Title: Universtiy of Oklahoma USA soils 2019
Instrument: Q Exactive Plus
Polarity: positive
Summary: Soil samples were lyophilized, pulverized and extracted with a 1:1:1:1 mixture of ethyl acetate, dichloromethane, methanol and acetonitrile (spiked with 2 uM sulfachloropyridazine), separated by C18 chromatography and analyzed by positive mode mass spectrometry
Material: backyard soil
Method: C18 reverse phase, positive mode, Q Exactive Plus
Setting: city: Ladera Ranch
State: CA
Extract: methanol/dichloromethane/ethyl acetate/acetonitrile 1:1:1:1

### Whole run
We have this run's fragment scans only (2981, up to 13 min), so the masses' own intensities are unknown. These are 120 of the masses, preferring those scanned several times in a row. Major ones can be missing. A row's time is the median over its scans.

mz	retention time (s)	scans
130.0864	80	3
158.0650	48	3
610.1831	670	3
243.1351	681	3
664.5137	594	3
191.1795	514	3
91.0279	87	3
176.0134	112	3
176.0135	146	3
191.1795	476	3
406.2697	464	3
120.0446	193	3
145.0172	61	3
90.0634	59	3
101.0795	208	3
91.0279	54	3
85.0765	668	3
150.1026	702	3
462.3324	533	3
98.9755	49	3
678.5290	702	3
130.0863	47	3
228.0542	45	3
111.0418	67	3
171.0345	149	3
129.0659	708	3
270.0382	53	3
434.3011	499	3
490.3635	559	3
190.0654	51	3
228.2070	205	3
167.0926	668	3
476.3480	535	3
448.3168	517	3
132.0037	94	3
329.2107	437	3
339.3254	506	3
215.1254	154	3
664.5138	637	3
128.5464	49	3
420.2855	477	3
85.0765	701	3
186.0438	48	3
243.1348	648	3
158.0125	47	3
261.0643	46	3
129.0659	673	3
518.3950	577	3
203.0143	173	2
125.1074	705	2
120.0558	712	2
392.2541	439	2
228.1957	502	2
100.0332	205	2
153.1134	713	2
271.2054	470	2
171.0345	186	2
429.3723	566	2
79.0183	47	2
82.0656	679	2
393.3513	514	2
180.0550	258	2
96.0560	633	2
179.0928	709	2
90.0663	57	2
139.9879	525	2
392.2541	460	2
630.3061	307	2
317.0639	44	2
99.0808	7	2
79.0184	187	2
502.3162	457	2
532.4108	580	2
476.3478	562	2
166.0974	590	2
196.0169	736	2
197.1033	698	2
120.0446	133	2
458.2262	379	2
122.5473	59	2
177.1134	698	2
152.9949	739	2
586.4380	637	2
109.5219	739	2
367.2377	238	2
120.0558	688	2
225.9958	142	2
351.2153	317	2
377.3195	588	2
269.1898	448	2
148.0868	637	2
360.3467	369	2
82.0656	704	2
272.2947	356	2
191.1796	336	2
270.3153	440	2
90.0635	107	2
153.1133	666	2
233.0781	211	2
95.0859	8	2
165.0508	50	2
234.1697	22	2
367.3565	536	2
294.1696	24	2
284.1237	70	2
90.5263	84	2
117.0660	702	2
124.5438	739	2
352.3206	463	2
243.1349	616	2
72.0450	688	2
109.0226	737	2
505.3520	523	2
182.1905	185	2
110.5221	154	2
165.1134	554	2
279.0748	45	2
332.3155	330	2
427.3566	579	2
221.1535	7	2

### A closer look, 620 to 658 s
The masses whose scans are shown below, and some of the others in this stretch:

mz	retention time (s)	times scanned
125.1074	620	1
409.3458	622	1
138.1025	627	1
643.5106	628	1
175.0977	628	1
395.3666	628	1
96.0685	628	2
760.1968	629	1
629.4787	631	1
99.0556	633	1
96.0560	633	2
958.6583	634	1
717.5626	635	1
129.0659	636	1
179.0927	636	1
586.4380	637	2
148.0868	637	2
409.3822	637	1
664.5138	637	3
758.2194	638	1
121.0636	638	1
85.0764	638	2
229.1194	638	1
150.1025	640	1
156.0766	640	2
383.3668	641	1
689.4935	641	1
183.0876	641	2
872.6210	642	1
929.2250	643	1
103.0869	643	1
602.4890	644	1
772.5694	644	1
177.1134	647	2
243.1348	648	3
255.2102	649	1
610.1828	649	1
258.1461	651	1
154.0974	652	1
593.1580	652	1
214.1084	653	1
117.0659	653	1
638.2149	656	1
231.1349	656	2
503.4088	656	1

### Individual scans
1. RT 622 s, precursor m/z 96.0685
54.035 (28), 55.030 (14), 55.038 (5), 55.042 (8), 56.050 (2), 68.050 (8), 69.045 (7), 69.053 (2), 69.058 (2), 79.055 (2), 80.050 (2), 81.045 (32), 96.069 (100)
By mass alone: 81.045 C4H5N2+, 69.045 C3H5N2+, 68.050 C4H6N+, 55.030 C2H3N2+, 54.035 C3H4N+.

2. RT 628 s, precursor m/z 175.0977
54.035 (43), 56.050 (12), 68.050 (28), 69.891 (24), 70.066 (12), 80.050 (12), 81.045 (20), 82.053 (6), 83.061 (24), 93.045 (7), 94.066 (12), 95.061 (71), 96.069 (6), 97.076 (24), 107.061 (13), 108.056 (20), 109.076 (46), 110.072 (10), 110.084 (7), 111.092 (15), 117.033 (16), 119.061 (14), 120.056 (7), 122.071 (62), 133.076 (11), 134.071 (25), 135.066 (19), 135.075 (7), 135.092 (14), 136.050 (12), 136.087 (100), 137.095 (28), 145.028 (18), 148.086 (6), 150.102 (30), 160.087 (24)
The ion is C9H11N4+. Possibly formed in the source.

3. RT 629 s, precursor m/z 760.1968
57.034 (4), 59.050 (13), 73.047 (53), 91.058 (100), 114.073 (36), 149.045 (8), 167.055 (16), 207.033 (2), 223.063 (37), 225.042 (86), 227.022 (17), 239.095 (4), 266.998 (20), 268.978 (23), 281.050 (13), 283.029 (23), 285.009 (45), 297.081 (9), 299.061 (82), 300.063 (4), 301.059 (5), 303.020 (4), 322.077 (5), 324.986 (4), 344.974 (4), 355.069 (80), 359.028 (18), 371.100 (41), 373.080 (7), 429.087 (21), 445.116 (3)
By mass alone: 149.045 C5H9O5+, 59.050 C3H7O+.

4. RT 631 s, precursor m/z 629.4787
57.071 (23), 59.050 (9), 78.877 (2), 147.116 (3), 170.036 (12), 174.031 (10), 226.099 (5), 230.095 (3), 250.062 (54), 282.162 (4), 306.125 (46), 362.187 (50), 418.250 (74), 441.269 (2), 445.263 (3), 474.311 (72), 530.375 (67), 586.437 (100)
By mass alone: 59.050 C3H7O+, 57.071 C4H9+.

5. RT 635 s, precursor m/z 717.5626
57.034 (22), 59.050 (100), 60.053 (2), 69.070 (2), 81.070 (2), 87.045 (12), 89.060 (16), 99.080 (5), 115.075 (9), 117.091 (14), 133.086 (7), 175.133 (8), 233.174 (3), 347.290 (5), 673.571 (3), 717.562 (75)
By mass alone: 117.091 C6H13O2+, 89.060 C4H9O2+, 87.045 C4H7O2+, 59.050 C3H7O+, 57.034 C3H5O+. Often a marker: 89.060 (polyethylene glycol unit); isomers are possible.

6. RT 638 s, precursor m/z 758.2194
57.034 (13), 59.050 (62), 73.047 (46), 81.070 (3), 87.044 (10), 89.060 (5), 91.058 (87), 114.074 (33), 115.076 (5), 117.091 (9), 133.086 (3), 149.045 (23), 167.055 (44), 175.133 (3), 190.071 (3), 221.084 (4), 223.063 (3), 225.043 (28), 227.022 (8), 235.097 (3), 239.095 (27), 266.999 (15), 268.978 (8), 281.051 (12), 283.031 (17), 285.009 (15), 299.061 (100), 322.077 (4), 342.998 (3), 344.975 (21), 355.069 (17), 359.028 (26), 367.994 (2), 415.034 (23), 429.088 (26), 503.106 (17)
By mass alone: 149.045 C5H9O5+, 117.091 C6H13O2+, 87.044 C4H7O2+, 59.050 C3H7O+, 57.034 C3H5O+.

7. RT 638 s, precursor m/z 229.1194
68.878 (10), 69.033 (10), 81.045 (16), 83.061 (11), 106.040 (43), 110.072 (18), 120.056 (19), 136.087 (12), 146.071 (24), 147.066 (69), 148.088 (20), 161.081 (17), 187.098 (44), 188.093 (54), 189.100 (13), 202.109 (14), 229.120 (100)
Neutral losses: HCN to 202.109. Ion formula probably C11H13N6+.

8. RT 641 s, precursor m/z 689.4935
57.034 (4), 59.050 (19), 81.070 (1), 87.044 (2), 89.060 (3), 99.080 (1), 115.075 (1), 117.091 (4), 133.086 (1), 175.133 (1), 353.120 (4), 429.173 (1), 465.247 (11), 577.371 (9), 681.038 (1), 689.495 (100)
Ion formula probably C43H70NaO3S+. This scan alone may not settle the call.

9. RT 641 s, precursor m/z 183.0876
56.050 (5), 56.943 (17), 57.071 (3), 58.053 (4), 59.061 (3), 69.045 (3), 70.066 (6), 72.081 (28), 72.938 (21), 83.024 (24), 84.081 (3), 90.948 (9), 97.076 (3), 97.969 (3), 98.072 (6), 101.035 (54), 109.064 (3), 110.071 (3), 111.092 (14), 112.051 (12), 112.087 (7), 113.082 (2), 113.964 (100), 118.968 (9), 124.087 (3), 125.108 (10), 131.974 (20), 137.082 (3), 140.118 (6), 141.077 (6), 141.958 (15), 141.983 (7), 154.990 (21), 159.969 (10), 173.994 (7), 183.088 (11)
By mass alone: 112.051 C4H6N3O+, 111.092 C6H11N2+, 101.035 C3H5N2O2+, 83.024 C3H3N2O+, 72.081 C4H10N+.

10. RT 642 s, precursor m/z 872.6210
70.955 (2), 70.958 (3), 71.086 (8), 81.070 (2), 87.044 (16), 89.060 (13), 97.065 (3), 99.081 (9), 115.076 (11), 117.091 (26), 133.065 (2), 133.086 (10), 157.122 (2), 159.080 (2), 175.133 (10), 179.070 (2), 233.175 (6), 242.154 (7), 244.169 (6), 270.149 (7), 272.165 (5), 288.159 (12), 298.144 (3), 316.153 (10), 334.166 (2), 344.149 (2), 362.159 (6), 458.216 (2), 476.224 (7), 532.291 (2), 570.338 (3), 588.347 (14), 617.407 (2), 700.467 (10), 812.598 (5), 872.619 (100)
By mass alone: 117.091 C6H13O2+, 115.076 C6H11O2+, 99.081 C6H11O+, 89.060 C4H9O2+, 87.044 C4H7O2+. Often a marker: 89.060 (polyethylene glycol unit); isomers are possible.

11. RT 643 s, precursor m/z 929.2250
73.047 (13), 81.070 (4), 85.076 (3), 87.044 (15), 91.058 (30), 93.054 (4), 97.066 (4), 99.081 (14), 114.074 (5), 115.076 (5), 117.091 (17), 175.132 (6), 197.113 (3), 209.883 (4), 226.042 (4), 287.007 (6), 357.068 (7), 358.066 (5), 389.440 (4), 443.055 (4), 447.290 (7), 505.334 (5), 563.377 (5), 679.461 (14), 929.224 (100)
By mass alone: 115.076 C6H11O2+, 99.081 C6H11O+, 93.054 C3H9O3+, 87.044 C4H7O2+, 81.070 C6H9+.

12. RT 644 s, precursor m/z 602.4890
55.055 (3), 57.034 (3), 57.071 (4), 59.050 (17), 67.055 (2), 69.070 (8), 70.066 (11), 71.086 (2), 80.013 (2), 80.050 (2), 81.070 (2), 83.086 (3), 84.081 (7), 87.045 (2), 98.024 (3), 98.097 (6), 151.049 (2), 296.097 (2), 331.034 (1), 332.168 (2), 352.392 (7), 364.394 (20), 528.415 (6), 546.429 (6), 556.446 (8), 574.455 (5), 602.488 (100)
Ion formula probably C36H64N3O4+.

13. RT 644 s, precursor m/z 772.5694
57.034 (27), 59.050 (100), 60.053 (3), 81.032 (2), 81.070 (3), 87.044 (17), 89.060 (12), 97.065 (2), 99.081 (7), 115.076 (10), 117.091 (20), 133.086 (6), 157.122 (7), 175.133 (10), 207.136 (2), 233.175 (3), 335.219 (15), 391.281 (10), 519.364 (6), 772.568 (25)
By mass alone: 117.091 C6H13O2+, 89.060 C4H9O2+, 87.044 C4H7O2+, 59.050 C3H7O+, 57.034 C3H5O+.

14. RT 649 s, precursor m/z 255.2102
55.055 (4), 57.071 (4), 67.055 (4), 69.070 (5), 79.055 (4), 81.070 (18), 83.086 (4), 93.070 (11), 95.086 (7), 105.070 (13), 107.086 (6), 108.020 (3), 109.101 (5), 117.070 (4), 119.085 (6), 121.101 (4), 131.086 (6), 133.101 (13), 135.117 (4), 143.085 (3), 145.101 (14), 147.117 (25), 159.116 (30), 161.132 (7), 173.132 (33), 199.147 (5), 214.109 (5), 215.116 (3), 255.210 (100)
The ion is C19H27+. Class: Steroids and steroid derivatives.

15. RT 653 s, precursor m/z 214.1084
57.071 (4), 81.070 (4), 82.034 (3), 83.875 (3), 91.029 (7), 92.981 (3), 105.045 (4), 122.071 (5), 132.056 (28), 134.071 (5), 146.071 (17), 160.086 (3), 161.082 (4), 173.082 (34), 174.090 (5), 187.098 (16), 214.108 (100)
The ion is C11H12N5+.

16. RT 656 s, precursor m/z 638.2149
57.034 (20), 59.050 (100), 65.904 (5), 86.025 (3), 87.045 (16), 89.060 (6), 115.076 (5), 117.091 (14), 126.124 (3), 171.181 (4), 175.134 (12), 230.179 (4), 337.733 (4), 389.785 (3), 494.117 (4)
By mass alone: 117.091 C6H13O2+, 115.076 C6H11O2+, 89.060 C4H9O2+, 87.045 C4H7O2+, 59.050 C3H7O+.

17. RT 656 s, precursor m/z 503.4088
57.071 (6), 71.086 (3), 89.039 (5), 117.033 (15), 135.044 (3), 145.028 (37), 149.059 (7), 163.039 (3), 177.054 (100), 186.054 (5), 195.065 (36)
The ion is C32H55O4+. Class: Cinnamic acids and derivatives.

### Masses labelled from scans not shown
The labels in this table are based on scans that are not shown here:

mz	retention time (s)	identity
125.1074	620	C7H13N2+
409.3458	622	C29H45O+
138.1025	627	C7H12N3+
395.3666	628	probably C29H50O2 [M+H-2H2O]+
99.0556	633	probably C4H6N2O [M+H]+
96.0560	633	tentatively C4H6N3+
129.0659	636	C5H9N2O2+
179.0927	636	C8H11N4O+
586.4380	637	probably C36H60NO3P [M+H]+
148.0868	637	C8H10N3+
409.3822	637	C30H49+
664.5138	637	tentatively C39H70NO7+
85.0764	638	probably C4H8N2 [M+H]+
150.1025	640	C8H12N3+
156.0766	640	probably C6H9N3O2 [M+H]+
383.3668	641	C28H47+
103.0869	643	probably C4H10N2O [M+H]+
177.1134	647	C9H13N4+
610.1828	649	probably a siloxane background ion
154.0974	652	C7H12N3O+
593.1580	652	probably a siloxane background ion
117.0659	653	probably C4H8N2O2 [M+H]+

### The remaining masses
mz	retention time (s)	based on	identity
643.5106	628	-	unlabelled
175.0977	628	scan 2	probably C9H11N4+
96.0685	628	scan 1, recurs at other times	unlabelled (perhaps background, or a peak's tail)
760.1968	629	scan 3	unlabelled
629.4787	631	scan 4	unlabelled
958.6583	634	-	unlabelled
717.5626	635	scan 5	unlabelled
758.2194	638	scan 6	unlabelled
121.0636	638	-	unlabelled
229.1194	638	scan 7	tentatively C11H13N6+
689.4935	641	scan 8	tentatively C43H70NaO3S+
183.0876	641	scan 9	unlabelled
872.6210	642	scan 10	unlabelled
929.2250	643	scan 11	unlabelled
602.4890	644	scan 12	tentatively C36H64N3O4+
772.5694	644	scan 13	unlabelled
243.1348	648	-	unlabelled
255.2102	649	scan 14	C19H27+
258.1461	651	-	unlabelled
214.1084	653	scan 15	C11H12N5+
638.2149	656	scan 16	unlabelled
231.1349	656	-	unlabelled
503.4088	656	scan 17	C32H55O4+